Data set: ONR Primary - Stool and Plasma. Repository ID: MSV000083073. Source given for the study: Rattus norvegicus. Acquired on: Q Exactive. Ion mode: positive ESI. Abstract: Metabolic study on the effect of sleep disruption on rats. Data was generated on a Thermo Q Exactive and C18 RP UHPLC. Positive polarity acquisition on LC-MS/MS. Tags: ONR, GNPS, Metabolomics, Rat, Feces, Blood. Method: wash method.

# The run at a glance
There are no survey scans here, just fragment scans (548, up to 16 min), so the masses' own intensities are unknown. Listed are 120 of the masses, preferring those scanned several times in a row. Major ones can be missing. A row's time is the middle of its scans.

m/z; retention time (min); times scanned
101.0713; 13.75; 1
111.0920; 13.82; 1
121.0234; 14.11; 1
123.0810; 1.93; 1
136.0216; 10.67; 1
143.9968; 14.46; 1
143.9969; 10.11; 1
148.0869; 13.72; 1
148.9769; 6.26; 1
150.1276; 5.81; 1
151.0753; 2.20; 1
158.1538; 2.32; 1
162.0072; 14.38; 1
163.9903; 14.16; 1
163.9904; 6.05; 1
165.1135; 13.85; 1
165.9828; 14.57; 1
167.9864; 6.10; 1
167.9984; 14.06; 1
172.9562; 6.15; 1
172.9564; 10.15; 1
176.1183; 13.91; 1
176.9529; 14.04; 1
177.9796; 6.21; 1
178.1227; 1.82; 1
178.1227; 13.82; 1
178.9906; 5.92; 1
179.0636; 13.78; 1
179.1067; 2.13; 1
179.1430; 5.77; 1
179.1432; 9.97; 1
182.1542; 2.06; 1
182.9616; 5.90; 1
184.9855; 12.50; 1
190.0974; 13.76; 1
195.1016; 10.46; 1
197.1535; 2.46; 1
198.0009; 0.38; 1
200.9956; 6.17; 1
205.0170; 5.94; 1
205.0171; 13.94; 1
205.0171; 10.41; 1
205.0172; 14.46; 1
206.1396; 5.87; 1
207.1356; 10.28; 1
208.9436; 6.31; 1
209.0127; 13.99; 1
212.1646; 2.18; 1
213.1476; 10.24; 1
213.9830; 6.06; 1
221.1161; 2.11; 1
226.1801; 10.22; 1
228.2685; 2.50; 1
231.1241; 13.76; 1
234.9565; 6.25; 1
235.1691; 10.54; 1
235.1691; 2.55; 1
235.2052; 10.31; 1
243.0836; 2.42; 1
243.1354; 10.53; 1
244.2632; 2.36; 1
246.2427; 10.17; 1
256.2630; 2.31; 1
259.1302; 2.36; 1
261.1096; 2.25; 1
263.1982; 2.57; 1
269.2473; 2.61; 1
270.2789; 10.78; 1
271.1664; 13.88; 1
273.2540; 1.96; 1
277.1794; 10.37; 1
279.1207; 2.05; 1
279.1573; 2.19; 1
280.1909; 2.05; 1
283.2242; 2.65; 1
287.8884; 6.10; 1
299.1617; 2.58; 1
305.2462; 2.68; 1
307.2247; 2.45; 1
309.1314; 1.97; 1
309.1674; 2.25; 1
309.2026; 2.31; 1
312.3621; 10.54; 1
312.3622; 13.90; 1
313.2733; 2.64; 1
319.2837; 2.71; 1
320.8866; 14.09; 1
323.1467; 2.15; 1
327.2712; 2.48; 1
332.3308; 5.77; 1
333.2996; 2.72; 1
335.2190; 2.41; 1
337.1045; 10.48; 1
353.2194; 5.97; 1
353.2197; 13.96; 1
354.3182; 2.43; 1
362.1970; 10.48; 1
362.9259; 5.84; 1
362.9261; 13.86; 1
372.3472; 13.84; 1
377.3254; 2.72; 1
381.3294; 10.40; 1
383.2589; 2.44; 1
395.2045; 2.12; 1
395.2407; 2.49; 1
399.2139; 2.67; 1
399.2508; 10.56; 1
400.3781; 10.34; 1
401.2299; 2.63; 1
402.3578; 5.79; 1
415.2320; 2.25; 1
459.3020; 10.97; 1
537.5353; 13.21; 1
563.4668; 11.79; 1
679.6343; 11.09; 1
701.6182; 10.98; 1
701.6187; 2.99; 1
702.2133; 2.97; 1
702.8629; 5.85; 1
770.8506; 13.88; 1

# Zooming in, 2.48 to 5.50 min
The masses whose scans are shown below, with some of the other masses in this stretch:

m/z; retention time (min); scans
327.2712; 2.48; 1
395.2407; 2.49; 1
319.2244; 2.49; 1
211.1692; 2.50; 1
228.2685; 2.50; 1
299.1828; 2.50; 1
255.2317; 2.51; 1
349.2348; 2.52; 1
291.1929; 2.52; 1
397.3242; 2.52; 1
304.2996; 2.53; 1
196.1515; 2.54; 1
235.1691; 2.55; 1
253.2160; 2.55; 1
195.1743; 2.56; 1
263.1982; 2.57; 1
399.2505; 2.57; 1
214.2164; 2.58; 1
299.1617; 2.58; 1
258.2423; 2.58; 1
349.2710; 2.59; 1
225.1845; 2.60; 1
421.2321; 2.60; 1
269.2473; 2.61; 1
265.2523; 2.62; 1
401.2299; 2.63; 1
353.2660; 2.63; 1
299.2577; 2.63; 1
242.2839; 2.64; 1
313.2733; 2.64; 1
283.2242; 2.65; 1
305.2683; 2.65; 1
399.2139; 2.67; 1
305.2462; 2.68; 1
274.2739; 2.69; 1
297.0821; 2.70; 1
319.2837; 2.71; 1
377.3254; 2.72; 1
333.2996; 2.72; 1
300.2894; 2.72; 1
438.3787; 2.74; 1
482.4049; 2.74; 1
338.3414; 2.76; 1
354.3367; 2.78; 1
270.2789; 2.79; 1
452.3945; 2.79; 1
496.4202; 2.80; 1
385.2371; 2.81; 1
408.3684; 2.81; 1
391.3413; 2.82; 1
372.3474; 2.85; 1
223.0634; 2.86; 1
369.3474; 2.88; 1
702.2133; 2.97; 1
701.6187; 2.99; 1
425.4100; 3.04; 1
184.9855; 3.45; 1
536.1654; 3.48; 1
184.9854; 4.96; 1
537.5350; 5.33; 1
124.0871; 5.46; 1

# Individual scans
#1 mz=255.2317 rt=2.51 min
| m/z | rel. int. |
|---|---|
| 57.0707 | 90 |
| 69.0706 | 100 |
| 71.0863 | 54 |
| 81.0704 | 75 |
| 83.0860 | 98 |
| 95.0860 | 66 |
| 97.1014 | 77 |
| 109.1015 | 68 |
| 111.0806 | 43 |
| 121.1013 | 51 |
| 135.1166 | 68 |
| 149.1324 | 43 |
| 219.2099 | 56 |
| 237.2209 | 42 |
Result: Assigned product ions: 83.0860 C6H11+, 69.0706 C5H9+. Ion formula C16H31O2+; adduct and structure open.

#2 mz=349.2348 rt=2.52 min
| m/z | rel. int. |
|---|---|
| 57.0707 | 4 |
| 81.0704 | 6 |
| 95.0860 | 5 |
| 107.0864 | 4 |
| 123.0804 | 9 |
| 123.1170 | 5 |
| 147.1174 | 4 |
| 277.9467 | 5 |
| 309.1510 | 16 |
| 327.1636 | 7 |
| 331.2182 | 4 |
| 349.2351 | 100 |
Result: By mass alone: 147.1174 C11H15+, 123.1170 C9H15+, 123.0804 C8H11O+, 95.0860 C7H11+, 81.0704 C6H9+.

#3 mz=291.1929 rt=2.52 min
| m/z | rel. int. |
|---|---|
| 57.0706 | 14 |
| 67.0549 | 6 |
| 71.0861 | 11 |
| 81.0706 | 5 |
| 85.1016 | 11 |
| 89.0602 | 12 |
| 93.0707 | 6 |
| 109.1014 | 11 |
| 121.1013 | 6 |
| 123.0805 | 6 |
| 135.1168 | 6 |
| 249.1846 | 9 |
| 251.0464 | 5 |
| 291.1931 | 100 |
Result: Assigned ions: 71.0861 C5H11+, 57.0706 C4H9+. Best ion formula, uncertain: C16H28NaO3+.

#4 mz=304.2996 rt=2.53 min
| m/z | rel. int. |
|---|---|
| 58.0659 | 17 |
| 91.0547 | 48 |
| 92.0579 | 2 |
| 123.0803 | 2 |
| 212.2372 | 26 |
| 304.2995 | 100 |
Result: Benzododecinium, CCCCCCCCCCCC[N+](C)(C)Cc1ccccc1 or a close isomer (C21H38N, [M]+).
Ranked candidates for C21H38N [M]+: 0.48 Benzododecinium, CCCCCCCCCCCC[N+](C)(C)Cc1ccccc1 | 0.52 something else

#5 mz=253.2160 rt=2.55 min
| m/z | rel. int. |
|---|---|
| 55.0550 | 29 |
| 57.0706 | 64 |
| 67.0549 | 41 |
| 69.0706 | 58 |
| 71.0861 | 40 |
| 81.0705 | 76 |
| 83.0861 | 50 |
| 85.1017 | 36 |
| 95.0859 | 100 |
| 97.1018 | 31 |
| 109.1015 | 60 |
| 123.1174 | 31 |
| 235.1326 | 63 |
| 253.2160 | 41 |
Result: Assigned ions: 109.1015 C8H13+, 95.0859 C7H11+, 83.0861 C6H11+, 81.0705 C6H9+, 69.0706 C5H9+, 57.0706 C4H9+. Ion formula C16H29O2+; adduct and structure open.

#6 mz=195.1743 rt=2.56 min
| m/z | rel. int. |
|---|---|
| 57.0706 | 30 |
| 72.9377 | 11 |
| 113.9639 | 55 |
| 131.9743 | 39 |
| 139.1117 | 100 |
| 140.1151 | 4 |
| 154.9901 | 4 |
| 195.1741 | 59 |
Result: Peaks explained: 139.1117 C9H15O+, 57.0706 C4H9+. Likely formula C13H22O ([M+H]+, ion C13H23O+).

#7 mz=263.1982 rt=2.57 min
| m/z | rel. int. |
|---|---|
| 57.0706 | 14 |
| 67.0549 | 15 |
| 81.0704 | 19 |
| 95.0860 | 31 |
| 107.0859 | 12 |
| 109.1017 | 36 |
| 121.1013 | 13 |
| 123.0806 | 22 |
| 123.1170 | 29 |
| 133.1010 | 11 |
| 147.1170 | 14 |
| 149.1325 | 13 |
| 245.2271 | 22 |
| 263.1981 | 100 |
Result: Ion formula C15H28NaO2+; adduct and structure open. Another ion of the same compound would help confirm this.

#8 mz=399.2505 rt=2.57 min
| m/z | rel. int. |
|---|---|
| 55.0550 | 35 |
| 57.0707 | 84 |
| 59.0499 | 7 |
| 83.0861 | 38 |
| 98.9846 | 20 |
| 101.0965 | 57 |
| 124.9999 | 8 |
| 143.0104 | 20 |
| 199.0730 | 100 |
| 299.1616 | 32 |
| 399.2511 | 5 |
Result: Assigned product ions: 199.0730 C6H16O5P+, 101.0965 C6H13O+, 57.0707 C4H9+. [M+H]+ of C18H39O7P; best candidate, uncertain: Tri(butoxyethyl)phosphate, CCCCOCCOP(=O)(OCCOCCCC)OCCOCCCC. Class: Organic phosphoric acids and derivatives.
Ranked candidates for C18H39O7P [M+H]+: 0.57 Tri(butoxyethyl)phosphate, CCCCOCCOP(=O)(OCCOCCCC)OCCOCCCC | 0.43 something else

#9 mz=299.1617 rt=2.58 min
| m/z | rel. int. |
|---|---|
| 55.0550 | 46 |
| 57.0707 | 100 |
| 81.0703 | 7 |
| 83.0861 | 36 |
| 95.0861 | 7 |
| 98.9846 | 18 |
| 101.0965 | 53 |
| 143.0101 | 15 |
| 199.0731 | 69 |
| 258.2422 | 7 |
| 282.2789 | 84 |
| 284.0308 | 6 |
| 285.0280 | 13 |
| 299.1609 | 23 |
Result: Peaks explained: 199.0731 C6H16O5P+, 101.0965 C6H13O+, 57.0707 C4H9+. [M+H]+ of C12H27O6P, probably Bis(2-butoxyethyl) hydrogen phosphate, CCCCOCCOP(=O)(O)OCCOCCCC.
Ranked candidates for C12H27O6P [M+H]+: 0.82 Bis(2-butoxyethyl) hydrogen phosphate, CCCCOCCOP(=O)(O)OCCOCCCC | 0.05 bis[2-(2-methylpropoxy)ethyl] hydrogen phosphate, CC(C)COCCOP(=O)(O)OCCOCC(C)C | 0.13 something else

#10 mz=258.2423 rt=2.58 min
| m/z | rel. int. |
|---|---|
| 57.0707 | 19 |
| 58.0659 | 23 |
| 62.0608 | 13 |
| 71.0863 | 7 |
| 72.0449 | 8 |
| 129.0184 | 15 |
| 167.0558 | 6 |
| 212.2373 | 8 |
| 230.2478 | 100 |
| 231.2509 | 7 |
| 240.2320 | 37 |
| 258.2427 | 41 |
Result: Assigned product ions: 240.2320 C15H30NO+, 230.2478 C14H32NO+, 72.0449 C3H6NO+, 62.0608 C2H8NO+, 58.0659 C3H8N+, 57.0707 C4H9+. Likely formula C15H31NO2 ([M+H]+, ion C15H32NO2+).
Ranked candidates for C15H31NO2 [M+H]+: 0.20 CCCCCCCCCCCCN(C=O)CCO (in silico) | 0.80 something else

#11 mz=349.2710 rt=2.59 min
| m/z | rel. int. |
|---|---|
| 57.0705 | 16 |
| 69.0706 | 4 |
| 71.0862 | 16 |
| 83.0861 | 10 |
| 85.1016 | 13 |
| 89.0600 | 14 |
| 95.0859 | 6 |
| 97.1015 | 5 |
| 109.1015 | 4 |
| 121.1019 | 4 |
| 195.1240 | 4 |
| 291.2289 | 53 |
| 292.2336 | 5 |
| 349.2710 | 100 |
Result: Best ion formula, uncertain: C20H38NaO3+. Another ion of the same compound would help confirm this.

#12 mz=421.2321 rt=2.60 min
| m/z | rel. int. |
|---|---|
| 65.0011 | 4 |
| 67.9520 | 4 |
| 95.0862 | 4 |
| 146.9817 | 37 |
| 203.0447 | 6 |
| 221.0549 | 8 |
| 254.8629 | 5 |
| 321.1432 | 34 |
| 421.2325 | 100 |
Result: Appears at about the same time as scan 8, and together they fit one molecule, C18H39O7P, as [M+H]+ there and [M+Na]+ here. The ion is then C18H39NaO7P+.

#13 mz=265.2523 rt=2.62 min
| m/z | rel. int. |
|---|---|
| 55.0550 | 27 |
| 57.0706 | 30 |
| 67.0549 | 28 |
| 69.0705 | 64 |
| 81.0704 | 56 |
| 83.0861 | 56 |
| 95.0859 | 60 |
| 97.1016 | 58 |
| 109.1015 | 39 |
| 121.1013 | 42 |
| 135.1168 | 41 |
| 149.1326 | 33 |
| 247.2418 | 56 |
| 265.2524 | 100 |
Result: Assigned product ions: 247.2418 C18H31+, 97.1016 C7H13+, 95.0859 C7H11+, 83.0861 C6H11+, 81.0704 C6H9+, 69.0705 C5H9+. Ion formula C18H33O+; adduct and structure open. Class: Fatty Acyls.

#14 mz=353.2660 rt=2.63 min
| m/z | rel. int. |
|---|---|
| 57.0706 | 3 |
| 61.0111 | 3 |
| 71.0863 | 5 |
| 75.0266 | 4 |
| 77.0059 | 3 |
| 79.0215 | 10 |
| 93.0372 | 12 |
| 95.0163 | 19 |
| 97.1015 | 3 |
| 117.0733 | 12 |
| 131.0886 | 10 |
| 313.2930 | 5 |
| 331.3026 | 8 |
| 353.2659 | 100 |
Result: By mass alone: 97.1015 C7H13+.

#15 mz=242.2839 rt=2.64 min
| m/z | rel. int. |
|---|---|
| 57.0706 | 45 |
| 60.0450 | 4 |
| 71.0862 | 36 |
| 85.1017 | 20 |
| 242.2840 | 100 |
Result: Fragment formulas: 85.1017 C6H13+, 71.0862 C5H11+, 57.0706 C4H9+. Ion formula C16H36N+; adduct and structure open. Class: Organonitrogen compounds.

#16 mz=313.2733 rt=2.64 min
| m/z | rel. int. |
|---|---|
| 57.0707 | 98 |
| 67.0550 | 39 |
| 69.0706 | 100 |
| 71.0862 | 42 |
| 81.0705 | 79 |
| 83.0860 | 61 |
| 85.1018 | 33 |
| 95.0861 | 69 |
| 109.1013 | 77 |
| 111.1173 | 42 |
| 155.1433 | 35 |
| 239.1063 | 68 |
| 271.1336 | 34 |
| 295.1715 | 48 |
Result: Fragment formulas: 69.0706 C5H9+, 57.0707 C4H9+. Likely formula C19H36O3 ([M+H]+, ion C19H37O3+).

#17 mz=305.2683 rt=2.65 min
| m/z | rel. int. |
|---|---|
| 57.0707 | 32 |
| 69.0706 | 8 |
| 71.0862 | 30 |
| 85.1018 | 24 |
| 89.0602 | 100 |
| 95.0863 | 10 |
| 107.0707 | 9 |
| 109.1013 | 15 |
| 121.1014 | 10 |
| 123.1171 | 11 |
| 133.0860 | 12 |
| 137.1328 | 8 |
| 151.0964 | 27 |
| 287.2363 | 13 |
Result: Fragment formulas: 151.0964 C6H15O4+, 85.1018 C6H13+, 71.0862 C5H11+, 57.0707 C4H9+. [M+H]+ of C17H36O4; a weak lead is 2-[2-(2-undecoxyethoxy)ethoxy]ethanol, CCCCCCCCCCCOCCOCCOCCO or something close to it.

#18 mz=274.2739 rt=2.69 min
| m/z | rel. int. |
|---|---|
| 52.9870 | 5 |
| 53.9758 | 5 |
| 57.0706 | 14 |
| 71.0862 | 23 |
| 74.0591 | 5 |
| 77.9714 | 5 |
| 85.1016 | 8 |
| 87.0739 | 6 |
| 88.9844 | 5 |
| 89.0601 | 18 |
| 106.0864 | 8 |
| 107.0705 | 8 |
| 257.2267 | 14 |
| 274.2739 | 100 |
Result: Assigned ions: 106.0864 C4H12NO2+, 71.0862 C5H11+, 57.0706 C4H9+. Ion formula C16H36NO2+; adduct and structure open.
Ranked candidates for C16H32O2 [M+NH4]+: 0.28 Dodecyl isobutyrate, CCCCCCCCCCCCOC(=O)C(C)C | 0.10 Dodecyl butyrate, CCCCCCCCCCCCOC(=O)CCC | 0.62 something else

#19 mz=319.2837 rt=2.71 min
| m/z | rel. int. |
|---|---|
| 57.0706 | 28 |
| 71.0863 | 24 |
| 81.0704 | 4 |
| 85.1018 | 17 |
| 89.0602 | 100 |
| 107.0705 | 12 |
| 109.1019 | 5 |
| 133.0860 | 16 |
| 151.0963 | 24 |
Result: Putatively Triethylene Glycol Monododecyl Ether (C18H38O4, [M+H]+): C(CCCC)CCCCCCCOCCOCCOCCO Chain isomers are possible.

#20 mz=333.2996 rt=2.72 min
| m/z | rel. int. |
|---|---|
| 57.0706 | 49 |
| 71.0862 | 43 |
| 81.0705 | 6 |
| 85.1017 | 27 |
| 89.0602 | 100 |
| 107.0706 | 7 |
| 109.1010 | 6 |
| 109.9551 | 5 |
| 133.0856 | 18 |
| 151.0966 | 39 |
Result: Fragments: 151.0966 C6H15O4+, 71.0862 C5H11+, 57.0706 C4H9+. [M+H]+ of C19H40O4; a weak lead is 2-[2-(2-tridecoxyethoxy)ethoxy]ethanol, CCCCCCCCCCCCCOCCOCCOCCO or something close to it.

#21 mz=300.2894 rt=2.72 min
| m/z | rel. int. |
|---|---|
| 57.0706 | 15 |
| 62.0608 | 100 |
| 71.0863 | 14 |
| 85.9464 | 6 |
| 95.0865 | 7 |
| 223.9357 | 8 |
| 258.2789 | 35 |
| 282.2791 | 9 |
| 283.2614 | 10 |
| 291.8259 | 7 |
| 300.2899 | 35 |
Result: Fragments: 258.2789 C16H36NO+, 71.0863 C5H11+, 62.0608 C2H8NO+, 57.0706 C4H9+. Fragments are those of a N-acylethanolamine. Mass fits NAE 16:0, C18H37NO2, as [M+H]+. Branching and the place of the chain on the backbone are not determined.

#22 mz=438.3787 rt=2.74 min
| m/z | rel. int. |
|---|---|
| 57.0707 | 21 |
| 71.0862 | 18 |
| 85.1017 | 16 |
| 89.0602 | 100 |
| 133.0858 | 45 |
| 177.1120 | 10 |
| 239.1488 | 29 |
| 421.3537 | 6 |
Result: Fragment formulas: 421.3537 C23H49O6+, 239.1488 C10H23O6+, 85.1017 C6H13+, 71.0862 C5H11+, 57.0707 C4H9+. Likely formula C23H48O6 ([M+NH4]+, ion C23H52NO6+).

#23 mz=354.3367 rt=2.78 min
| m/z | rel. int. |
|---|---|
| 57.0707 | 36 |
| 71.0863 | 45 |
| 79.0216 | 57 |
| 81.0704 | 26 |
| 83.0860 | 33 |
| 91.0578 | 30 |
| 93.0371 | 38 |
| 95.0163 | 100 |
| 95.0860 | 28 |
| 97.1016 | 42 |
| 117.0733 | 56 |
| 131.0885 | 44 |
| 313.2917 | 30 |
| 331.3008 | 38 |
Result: Peaks explained: 97.1016 C7H13+, 71.0863 C5H11+. Best ion formula, uncertain: C22H44NO2+. Some main peaks are unassigned, so the spectrum may be mixed.

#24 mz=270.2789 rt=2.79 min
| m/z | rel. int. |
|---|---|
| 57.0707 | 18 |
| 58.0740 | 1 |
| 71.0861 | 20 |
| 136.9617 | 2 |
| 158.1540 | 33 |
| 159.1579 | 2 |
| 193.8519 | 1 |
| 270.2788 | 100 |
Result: Fragment formulas: 158.1540 C9H20NO+, 71.0861 C5H11+, 57.0707 C4H9+. Likely formula C17H35NO ([M+H]+, ion C17H36NO+).
Ranked candidates for C17H35NO [M+H]+: 0.15 N,N-bis(2-ethylhexyl)formamide, CCCCC(CC)CN(C=O)CC(CC)CCCC | 0.06 N,N-dioctylformamide, CCCCCCCCN(C=O)CCCCCCCC | 0.04 N-octylnonanamide, CCCCCCCCNC(=O)CCCCCCCC | 0.75 something else

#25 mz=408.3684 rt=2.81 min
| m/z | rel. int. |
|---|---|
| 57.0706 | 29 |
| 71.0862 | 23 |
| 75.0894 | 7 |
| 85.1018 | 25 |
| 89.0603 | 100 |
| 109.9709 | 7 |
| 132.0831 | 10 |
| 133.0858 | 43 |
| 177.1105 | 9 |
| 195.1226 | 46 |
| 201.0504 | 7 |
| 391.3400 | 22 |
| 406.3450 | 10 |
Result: Assigned ions: 195.1226 C8H19O5+, 57.0706 C4H9+. [M+NH4]+ of C22H46O5; a weak lead is 2-[2-[2-(2-tetradecoxyethoxy)ethoxy]ethoxy]ethanol, CCCCCCCCCCCCCCOCCOCCOCCOCCO or something close to it.

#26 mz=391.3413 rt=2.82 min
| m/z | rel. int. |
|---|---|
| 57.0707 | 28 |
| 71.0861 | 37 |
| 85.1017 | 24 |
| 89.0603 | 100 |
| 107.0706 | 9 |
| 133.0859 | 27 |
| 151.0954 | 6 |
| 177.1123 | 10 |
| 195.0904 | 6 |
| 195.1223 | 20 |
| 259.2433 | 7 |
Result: Comes out with scan 25, and the two masses fit one molecule, C22H46O5, as [M+NH4]+ there and [M+H]+ here. That would make the ion C22H47O5+.

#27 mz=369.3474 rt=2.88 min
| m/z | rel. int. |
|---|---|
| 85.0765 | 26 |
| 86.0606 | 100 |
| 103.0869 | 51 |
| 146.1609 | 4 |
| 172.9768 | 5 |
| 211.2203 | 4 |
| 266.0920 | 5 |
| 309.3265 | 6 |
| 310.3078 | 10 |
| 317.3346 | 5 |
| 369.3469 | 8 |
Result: Assigned product ions: 103.0869 C4H11N2O+, 86.0606 C4H8NO+, 85.0765 C4H9N2+. Likely formula C22H44N2O2 ([M+H]+, ion C22H45N2O2+).
Ranked candidates for C22H44N2O2 [M+H]+: 0.17 CCCCCCCCCCCCCCCCCC(=O)NCCNC(C)=O (in silico) | 0.83 something else

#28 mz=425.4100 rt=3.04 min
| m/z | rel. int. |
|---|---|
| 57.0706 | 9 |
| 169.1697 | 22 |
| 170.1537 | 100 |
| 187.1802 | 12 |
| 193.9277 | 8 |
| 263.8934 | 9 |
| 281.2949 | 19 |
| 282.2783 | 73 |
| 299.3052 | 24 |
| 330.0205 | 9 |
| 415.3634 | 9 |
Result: Assigned product ions: 281.2949 C18H37N2+, 187.1802 C10H23N2O+, 170.1537 C10H20NO+, 169.1697 C10H21N2+, 57.0706 C4H9+. Likely formula C26H52N2O2 ([M+H]+, ion C26H53N2O2+).
Ranked candidates for C26H52N2O2 [M+H]+: 0.20 CCCCCCCCCCCCCCCC(=O)NCCNC(=O)CCCCCCC (in silico) | 0.80 something else

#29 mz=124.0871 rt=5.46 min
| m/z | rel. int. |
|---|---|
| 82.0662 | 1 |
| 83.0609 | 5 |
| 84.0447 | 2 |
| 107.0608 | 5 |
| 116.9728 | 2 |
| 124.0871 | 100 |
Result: Peaks explained: 107.0608 C6H7N2+, 83.0609 C4H7N2+, 82.0662 C5H8N+. Ion formula C6H10N3+; adduct and structure open.

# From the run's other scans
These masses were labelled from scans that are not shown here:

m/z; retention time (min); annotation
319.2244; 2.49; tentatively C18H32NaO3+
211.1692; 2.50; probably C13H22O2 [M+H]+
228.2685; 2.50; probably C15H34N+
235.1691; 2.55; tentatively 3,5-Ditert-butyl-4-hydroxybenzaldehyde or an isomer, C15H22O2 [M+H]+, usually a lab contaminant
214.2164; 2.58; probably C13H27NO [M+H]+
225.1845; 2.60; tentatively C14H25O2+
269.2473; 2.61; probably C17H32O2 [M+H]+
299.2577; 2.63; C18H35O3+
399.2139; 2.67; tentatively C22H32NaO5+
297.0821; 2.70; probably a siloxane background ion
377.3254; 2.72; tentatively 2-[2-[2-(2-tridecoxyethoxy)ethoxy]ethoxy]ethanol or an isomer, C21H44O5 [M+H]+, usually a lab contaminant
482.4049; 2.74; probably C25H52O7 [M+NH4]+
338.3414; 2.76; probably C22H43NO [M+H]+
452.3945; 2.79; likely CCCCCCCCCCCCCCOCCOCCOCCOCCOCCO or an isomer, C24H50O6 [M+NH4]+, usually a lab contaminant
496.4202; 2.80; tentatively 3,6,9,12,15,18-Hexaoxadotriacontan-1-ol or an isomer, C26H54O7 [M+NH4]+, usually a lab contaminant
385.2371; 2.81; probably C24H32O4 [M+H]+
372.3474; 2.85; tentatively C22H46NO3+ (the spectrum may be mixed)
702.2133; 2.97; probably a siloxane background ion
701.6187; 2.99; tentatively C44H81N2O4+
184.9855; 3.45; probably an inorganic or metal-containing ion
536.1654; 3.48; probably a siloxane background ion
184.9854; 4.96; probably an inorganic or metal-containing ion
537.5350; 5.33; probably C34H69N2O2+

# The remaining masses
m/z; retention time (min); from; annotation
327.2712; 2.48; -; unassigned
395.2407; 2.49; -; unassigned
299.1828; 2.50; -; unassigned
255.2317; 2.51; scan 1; C16H31O2+
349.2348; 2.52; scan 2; unassigned
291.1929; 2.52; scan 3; tentatively C16H28NaO3+
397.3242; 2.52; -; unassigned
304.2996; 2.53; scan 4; Benzododecinium or an isomer, C21H38N [M]+, usually a lab contaminant
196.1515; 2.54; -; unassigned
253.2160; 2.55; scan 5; C16H29O2+
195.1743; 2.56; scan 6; probably C13H22O [M+H]+
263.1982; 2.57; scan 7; probably C15H28NaO2+
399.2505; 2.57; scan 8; tentatively Tri(butoxyethyl)phosphate, C18H39O7P [M+H]+, usually a lab contaminant
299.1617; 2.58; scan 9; likely Bis(2-butoxyethyl) hydrogen phosphate, C12H27O6P [M+H]+, usually a lab contaminant
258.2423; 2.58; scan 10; probably C15H31NO2 [M+H]+
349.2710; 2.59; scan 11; tentatively C20H38NaO3+
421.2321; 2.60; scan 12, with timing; probably [M+Na]+ of the molecule that gives 399.2505 (tentatively Tri(butoxyethyl)phosphate), usually a lab contaminant
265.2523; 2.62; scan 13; C18H33O+
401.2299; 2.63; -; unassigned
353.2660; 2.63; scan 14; unassigned
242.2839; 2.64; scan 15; C16H36N+
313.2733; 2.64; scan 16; probably C19H36O3 [M+H]+
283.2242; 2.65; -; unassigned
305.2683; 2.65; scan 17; tentatively 2-[2-(2-undecoxyethoxy)ethoxy]ethanol or an isomer, C17H36O4 [M+H]+, usually a lab contaminant
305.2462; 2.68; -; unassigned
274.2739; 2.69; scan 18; C16H36NO2+
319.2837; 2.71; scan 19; putatively Triethylene Glycol Monododecyl Ether or an isomer, C18H38O4 [M+H]+, usually a lab contaminant
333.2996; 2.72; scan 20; tentatively 2-[2-(2-tridecoxyethoxy)ethoxy]ethanol or an isomer, C19H40O4 [M+H]+, usually a lab contaminant
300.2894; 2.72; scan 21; NAE 16:0, C18H37NO2 [M+H]+
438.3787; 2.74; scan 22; probably C23H48O6 [M+NH4]+
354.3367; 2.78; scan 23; tentatively C22H44NO2+ (the spectrum may be mixed)
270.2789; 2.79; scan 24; probably C17H35NO [M+H]+
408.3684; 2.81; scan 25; tentatively 2-[2-[2-(2-tetradecoxyethoxy)ethoxy]ethoxy]ethanol or an isomer, C22H46O5 [M+NH4]+, usually a lab contaminant
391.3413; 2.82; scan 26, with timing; probably [M+H]+ of the molecule that gives 408.3684 (C22H46O5), usually a lab contaminant
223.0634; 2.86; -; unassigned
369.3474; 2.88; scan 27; probably C22H44N2O2 [M+H]+
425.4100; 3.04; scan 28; probably C26H52N2O2 [M+H]+
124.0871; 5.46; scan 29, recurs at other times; C6H10N3+ (perhaps background, or a peak's tail)

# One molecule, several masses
- At 2.57 min, 2 masses probably come from one molecule, tentatively Tri(butoxyethyl)phosphate (C18H39O7P), usually a lab contaminant: 399.2505 [M+H]+ and 421.2321 [M+Na]+.
- At 2.81 min, 2 masses probably come from one molecule, tentatively 2-[2-[2-(2-tetradecoxyethoxy)ethoxy]ethoxy]ethanol or an isomer (C22H46O5), usually a lab contaminant: 408.3684 [M+NH4]+ and 391.3413 [M+H]+.